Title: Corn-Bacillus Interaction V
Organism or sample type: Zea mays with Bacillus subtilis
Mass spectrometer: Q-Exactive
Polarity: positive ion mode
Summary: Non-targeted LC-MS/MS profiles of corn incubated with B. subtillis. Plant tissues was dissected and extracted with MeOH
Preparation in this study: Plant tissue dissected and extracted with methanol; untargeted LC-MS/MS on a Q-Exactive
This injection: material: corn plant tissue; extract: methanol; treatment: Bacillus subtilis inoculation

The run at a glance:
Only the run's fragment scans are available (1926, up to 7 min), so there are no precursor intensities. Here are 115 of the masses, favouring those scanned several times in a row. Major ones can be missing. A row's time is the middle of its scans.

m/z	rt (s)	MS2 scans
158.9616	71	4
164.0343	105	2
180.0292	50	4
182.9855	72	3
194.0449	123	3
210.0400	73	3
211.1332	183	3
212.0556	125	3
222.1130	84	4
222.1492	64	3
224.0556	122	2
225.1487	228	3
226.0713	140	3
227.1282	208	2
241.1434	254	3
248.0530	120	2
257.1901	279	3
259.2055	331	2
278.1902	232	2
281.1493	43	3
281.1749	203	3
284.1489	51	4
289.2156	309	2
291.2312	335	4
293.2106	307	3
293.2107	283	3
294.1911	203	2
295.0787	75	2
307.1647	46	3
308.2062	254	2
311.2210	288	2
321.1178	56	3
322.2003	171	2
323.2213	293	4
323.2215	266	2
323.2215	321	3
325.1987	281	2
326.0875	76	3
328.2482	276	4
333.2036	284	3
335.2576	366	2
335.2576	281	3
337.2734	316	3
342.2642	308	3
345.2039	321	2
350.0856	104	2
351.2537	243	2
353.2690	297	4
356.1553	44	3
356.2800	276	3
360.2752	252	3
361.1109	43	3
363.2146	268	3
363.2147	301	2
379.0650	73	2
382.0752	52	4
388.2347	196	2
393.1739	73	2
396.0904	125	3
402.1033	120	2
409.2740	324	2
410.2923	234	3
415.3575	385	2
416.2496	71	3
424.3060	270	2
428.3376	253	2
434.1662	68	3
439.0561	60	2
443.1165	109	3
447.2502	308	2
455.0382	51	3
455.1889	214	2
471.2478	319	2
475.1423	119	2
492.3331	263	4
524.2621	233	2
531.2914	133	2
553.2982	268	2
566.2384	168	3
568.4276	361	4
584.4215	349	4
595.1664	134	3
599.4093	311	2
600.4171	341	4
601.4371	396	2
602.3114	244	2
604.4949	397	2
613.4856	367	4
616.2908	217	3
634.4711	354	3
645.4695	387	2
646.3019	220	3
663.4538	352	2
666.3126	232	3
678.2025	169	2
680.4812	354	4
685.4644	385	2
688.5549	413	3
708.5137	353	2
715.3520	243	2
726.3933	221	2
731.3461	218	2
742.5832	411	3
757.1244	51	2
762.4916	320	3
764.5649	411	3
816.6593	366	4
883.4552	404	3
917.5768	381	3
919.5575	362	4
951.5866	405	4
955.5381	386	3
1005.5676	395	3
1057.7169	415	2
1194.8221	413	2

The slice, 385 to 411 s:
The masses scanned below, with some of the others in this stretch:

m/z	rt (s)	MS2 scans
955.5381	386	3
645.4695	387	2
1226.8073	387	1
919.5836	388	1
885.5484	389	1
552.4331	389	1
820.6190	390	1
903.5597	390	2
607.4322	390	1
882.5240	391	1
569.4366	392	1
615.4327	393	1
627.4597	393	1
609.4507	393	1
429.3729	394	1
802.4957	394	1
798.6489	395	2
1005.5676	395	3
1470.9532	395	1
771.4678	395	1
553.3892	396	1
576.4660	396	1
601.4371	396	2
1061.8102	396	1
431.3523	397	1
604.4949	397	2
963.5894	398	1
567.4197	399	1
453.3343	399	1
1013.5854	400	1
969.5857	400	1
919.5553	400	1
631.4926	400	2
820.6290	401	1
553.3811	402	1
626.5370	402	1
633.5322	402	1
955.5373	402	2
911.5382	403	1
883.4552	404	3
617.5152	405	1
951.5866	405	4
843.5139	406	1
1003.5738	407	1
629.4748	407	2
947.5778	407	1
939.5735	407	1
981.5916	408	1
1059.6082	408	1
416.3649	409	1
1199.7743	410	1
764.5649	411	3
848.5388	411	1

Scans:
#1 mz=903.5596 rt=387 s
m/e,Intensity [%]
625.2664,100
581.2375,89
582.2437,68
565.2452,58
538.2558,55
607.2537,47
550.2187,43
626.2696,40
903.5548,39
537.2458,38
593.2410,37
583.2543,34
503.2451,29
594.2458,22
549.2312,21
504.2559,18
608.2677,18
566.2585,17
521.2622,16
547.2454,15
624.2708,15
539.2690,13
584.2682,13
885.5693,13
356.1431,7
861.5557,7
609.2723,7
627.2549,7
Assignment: Ion formula probably C55H75N4O7+. This scan alone may not settle the call.
Possible structures for C55H74N4O7 [M+H]+ (probability): C=Cc1c(C)c2cc3nc(c4c5nc(cc6[nH]c(cc1[nH]2)c(C)c6CC)C(C)=C5C(=O)OC4(O)C(=O)OC)C(CCC(=O)OCC=C(C)CCCC(C)CCCC(C)CCCC(C)C)C3C 10%; other 90%
Peaks: 356.1431 C27H18N+; 504.2559 C34H34NO3+; 521.2622 C30H37N2O6+; 537.2458 C29H35N3O7+•; 539.2690 C37H35N2O2+; 549.2312 C29H33N4O7+; 550.2187 C32H30N4O5+•; 565.2452 C33H33N4O5+; 581.2375 C33H33N4O6+; 583.2543 C33H35N4O6+; 584.2682 C38H36N2O4+•; 593.2410 C34H33N4O6+; 594.2458 C36H36NO7+; 607.2537 C35H35N4O6+; 608.2677 C37H38NO7+; 624.2708 C36H38N3O7+; 625.2664 C35H37N4O7+; 861.5557 C53H73N4O6+; 903.5548 C55H75N4O7+ (precursor)

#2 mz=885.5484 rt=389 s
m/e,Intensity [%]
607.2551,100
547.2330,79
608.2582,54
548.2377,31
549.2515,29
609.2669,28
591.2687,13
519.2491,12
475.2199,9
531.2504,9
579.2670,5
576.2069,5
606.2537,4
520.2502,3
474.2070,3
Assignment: Ion C55H73N4O6+, likely [M+H]+ of C55H72N4O6; structure open. Likely class: Tetrapyrroles and derivatives.
Peaks: 475.2199 C35H27N2+; 519.2491 C30H35N2O6+; 547.2330 C33H31N4O4+; 549.2515 C33H33N4O4+; 607.2551 C35H35N4O6+

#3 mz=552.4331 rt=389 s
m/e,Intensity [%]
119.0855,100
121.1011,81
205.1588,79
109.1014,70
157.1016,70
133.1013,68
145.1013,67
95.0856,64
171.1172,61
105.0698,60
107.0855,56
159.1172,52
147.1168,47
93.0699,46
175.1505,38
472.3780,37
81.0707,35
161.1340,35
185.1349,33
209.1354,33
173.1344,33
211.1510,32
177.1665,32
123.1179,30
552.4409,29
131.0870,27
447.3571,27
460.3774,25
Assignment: Fragments with one fitting formula: 171.1172 C13H15+, 159.1172 C12H15+, 157.1016 C12H13+, 147.1168 C11H15+, 145.1013 C11H13+, 119.0855 C9H11+, 109.1014 C8H13+, 107.0855 C8H11+, 105.0698 C8H9+, 95.0856 C7H11+, 93.0699 C7H9+, 81.0707 C6H9+.

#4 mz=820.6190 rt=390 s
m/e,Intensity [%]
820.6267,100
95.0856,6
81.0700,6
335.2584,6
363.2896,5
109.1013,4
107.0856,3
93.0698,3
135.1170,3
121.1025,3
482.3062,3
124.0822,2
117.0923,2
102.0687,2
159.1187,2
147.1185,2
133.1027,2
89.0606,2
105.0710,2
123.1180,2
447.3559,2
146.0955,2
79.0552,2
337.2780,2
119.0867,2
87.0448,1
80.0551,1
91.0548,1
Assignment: Ion formula probably C48H87NO7P+. This scan alone may not settle the call.
Peaks: 79.0552 C6H7+; 81.0700 C6H9+; 87.0448 C4H7O2+; 91.0548 C7H7+; 93.0698 C7H9+; 95.0856 C7H11+; 107.0856 C8H11+; 109.1013 C8H13+; 135.1170 C10H15+; 146.0955 C10H12N+; 335.2584 C21H35O3+; 337.2780 C24H35N+•; 363.2896 C23H39O3+; 820.6267 C48H87NO7P+ (precursor)

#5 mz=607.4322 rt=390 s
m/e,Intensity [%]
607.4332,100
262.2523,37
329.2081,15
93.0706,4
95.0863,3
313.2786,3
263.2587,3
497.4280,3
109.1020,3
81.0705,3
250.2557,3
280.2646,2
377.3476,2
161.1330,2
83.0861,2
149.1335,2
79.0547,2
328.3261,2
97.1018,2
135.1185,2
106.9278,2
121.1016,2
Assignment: Fragments with one fitting formula: 161.1330 C12H17+, 109.1020 C8H13+, 95.0863 C7H11+, 93.0706 C7H9+, 83.0861 C6H11+, 81.0705 C6H9+.

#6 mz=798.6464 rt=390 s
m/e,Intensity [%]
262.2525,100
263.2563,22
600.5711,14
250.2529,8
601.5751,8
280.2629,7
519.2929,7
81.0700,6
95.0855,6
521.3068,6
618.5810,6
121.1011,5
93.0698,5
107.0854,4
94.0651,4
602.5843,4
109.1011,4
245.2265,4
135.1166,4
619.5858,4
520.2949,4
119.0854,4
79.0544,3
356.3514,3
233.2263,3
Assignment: A weak lead: HexCer 40:2;O3, C46H87NO9, [M+H]+.
Peaks: 81.0700 C6H9+; 93.0698 C7H9+; 94.0651 C6H8N+; 95.0855 C7H11+; 107.0854 C8H11+; 250.2529 C17H32N+; 262.2525 C18H32N+; 280.2629 C18H34NO+; 600.5711 C40H74NO2+; 601.5751 C37H77O5+; 602.5843 C40H76NO2+; 618.5810 C40H76NO3+

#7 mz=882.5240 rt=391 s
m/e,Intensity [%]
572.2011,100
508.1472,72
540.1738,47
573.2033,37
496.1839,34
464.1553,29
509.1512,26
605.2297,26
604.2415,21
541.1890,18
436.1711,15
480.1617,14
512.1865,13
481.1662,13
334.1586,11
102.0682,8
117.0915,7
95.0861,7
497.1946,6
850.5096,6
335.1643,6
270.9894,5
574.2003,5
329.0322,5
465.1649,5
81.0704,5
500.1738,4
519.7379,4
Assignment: Fragments with one fitting formula: 117.0915 C6H13O2+, 95.0861 C7H11+.

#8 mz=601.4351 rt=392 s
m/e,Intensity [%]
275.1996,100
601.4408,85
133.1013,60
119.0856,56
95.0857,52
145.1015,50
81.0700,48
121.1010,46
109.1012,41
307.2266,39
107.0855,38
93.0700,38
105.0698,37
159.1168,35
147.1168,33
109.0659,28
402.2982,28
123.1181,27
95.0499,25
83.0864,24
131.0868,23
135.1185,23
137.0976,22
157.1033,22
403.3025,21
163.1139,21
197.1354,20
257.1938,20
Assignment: Fragments with one fitting formula: 159.1168 C12H15+, 147.1168 C11H15+, 145.1015 C11H13+, 119.0856 C9H11+, 109.1012 C8H13+, 107.0855 C8H11+, 105.0698 C8H9+, 95.0857 C7H11+, 95.0499 C6H7O+, 93.0700 C7H9+, 83.0864 C6H11+, 81.0700 C6H9+.

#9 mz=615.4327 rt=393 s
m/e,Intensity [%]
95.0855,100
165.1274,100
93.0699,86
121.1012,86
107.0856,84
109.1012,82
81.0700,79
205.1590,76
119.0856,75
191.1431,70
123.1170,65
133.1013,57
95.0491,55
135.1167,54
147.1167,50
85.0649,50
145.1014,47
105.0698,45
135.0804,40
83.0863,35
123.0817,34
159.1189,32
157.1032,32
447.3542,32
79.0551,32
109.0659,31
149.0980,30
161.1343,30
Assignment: Fragments with one fitting formula: 147.1167 C11H15+, 145.1014 C11H13+, 135.1167 C10H15+, 123.1170 C9H15+, 119.0856 C9H11+, 109.1012 C8H13+, 107.0856 C8H11+, 105.0698 C8H9+, 95.0855 C7H11+, 93.0699 C7H9+, 83.0863 C6H11+, 81.0700 C6H9+, 79.0551 C6H7+. Candidate ion formulas, none certain: C30H63O12+, score 0.13.

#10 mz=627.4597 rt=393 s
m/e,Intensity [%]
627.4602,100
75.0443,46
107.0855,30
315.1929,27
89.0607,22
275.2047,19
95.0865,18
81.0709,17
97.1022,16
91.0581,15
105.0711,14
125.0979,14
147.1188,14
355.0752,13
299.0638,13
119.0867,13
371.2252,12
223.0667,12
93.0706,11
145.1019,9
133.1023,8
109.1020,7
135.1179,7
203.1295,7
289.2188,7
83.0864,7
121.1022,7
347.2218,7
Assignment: Fragments with one fitting formula: 145.1019 C11H13+, 109.1020 C8H13+, 107.0855 C8H11+, 95.0865 C7H11+, 93.0706 C7H9+, 89.0607 C4H9O2+, 83.0864 C6H11+, 81.0709 C6H9+, 75.0443 C3H7O2+. Often a marker: 89.0607 (polyethylene glycol unit); isomers are possible.

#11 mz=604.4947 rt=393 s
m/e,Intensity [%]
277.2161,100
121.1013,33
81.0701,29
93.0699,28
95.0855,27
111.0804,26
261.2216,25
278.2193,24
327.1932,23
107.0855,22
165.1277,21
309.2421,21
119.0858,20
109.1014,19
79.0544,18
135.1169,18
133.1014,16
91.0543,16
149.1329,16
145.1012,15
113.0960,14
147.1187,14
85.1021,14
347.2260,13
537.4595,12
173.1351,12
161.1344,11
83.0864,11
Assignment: Ion C37H66NO5+, likely [M+NH4]+ of C37H62O5; structure open. This scan alone may not settle the call.
Peaks: 79.0544 C6H7+; 81.0701 C6H9+; 83.0864 C6H11+; 85.1021 C6H13+; 91.0543 C7H7+; 93.0699 C7H9+; 95.0855 C7H11+; 107.0855 C8H11+; 109.1014 C8H13+; 111.0804 C7H11O+; 113.0960 C7H13O+; 119.0858 C9H11+; 135.1169 C10H15+; 145.1012 C11H13+; 149.1329 C11H17+; 165.1277 C11H17O+; 261.2216 C18H29O+; 277.2161 C18H29O2+; 309.2421 C19H33O3+

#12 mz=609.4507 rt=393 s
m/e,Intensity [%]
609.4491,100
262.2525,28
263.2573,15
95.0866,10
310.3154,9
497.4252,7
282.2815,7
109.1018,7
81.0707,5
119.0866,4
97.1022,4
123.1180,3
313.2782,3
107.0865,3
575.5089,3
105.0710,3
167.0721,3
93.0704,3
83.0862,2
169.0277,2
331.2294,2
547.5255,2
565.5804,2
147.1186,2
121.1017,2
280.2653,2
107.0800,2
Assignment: Comes out with scan 11, and the two masses fit one molecule, C37H62O5, as [M+NH4]+ there and [M+Na]+ here. The ion is then C37H62NaO5+.

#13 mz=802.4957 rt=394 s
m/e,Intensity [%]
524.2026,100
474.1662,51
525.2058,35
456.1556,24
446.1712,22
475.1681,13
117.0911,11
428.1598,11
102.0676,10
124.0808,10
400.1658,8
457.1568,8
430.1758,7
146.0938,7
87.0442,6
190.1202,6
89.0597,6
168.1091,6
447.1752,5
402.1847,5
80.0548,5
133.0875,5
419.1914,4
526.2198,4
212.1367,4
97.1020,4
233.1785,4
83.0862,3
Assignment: Fragments with one fitting formula: 89.0597 C4H9O2+, 87.0442 C4H7O2+.

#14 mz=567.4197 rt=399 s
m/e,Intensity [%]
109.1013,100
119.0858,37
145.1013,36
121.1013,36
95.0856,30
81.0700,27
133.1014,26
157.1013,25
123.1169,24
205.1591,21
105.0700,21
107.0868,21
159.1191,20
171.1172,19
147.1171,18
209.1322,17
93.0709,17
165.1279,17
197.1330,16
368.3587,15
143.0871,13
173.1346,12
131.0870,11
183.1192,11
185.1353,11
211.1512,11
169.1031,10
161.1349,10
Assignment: The ion is C40H55O2+. Likely class: Prenol lipids.
Peaks: 81.0700 C6H9+; 93.0709 C7H9+; 95.0856 C7H11+; 105.0700 C8H9+; 109.1013 C8H13+; 119.0858 C9H11+; 123.1169 C9H15+; 145.1013 C11H13+; 147.1171 C11H15+; 157.1013 C12H13+; 165.1279 C11H17O+; 171.1172 C13H15+; 197.1330 C15H17+; 205.1591 C14H21O+; 209.1322 C16H17+

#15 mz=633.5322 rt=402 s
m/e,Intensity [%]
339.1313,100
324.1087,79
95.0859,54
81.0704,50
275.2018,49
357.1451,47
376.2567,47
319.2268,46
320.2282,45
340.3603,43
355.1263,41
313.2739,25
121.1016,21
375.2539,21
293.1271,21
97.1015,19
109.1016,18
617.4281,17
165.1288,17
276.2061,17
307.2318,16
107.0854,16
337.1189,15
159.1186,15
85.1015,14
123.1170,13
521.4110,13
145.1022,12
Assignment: Ion formula probably C39H70NO5+. What was isolated is the M+1 isotope of that ion.

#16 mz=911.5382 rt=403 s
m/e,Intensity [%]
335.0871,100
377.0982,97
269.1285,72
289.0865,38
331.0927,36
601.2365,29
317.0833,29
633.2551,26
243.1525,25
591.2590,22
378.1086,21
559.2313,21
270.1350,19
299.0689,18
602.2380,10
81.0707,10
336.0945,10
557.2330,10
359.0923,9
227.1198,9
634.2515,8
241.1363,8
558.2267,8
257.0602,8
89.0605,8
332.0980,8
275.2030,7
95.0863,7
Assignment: Fragments with one fitting formula: 95.0863 C7H11+, 89.0605 C4H9O2+, 81.0707 C6H9+.

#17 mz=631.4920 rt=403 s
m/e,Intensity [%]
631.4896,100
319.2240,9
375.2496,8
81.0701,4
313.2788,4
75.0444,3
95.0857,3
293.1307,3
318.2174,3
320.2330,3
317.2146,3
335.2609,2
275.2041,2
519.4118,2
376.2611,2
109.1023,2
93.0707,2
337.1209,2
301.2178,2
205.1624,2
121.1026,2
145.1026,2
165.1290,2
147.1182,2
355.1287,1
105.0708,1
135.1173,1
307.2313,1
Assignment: Ion formula probably C37H68NaO6+.
Peaks: 75.0444 C3H7O2+; 81.0701 C6H9+; 93.0707 C7H9+; 95.0857 C7H11+; 105.0708 C8H9+; 135.1173 C10H15+; 301.2178 C20H29O2+; 319.2240 C18H32NaO3+; 375.2496 C21H36NaO4+; 631.4896 C37H68NaO6+ (precursor)

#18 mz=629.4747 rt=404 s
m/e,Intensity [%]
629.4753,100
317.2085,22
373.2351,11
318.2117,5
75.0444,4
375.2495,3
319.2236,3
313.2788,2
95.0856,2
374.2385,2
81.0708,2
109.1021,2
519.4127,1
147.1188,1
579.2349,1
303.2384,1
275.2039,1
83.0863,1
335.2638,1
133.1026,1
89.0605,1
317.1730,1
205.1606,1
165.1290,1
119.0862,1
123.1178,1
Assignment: Ion formula probably C37H66NaO6+.
Peaks: 75.0444 C3H7O2+; 81.0708 C6H9+; 83.0863 C6H11+; 95.0856 C7H11+; 109.1021 C8H13+; 317.2085 C18H30NaO3+; 319.2236 C18H32NaO3+; 373.2351 C21H34NaO4+; 375.2495 C21H36NaO4+; 629.4753 C37H66NaO6+ (precursor)

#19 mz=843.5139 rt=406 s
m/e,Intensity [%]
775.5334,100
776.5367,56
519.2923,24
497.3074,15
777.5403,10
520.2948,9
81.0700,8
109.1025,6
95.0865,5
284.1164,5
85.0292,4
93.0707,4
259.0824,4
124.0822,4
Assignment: Fragments with one fitting formula: 95.0865 C7H11+, 81.0700 C6H9+.

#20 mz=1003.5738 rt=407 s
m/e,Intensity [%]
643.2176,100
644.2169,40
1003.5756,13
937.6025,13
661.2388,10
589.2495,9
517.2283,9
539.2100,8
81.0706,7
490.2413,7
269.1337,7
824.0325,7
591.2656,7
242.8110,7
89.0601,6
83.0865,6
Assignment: Fragments with one fitting formula: 89.0601 C4H9O2+, 83.0865 C6H11+, 81.0706 C6H9+.

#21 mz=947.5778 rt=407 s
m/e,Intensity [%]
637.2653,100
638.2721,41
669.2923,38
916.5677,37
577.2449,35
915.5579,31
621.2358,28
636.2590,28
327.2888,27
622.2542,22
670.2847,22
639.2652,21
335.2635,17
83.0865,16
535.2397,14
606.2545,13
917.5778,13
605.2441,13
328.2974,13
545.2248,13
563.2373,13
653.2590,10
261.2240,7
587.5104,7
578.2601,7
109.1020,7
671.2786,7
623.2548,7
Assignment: Fragments with one fitting formula: 109.1020 C8H13+, 83.0865 C6H11+.

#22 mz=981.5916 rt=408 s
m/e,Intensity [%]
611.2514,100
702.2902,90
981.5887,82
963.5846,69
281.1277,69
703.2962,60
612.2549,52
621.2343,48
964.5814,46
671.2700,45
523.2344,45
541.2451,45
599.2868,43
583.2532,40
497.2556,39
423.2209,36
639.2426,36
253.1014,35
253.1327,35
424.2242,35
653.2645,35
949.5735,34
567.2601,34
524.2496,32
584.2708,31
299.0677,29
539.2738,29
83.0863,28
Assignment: Mass differences fit H2O to 963.5846. Fragments with one fitting formula: 83.0863 C6H11+.

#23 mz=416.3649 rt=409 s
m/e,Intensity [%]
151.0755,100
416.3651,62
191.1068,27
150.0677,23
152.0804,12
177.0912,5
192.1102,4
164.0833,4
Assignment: Candidate ion formulas, none certain: C24H51NO2P+, score 0.11.

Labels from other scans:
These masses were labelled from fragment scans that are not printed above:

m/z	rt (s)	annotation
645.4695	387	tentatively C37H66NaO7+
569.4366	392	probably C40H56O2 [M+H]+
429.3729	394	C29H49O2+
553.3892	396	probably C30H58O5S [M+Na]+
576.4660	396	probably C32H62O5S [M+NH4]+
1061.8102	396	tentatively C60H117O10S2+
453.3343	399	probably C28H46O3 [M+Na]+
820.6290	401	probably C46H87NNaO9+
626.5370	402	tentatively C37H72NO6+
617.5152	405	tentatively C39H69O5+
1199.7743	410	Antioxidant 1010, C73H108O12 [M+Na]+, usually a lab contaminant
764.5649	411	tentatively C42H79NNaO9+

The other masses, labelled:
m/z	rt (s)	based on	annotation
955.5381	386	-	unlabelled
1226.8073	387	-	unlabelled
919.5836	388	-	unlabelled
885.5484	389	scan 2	probably C55H72N4O6 [M+H]+
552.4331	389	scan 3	unlabelled
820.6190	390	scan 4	tentatively C48H87NO7P+
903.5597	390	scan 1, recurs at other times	tentatively C55H75N4O7+ (perhaps background, or a peak's tail)
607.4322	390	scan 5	unlabelled
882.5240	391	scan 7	unlabelled
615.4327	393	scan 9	unlabelled
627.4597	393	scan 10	unlabelled
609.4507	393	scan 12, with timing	probably [M+Na]+ of the molecule that gives 604.4949 (C37H62O5)
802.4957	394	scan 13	unlabelled
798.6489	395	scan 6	tentatively HexCer 40:2;O3, C46H87NO9 [M+H]+
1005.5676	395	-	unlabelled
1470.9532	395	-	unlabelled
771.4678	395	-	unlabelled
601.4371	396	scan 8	unlabelled
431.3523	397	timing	probably [M+H]+ of the molecule that gives 453.3343 (C28H46O3)
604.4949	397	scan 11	probably C37H62O5 [M+NH4]+
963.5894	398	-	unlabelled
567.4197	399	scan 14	C40H55O2+
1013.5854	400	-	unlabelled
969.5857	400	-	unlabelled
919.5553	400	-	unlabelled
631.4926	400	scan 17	tentatively C37H68NaO6+
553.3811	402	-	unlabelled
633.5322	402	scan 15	perhaps an isotope peak of C39H70NO5+
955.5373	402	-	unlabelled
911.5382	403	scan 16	unlabelled
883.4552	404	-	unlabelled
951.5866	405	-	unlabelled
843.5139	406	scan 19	unlabelled
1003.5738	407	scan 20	unlabelled
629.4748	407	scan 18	tentatively C37H66NaO6+
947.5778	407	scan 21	unlabelled
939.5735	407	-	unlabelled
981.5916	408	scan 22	unlabelled
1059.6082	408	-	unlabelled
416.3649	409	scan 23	unlabelled
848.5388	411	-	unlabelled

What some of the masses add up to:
- At 397 s, 2 masses probably come from one molecule, C37H62O5: 604.4949 [M+NH4]+ and 609.4507 [M+Na]+.
- At 399 s, 2 masses probably come from one molecule, C28H46O3: 453.3343 [M+Na]+ and 431.3523 [M+H]+.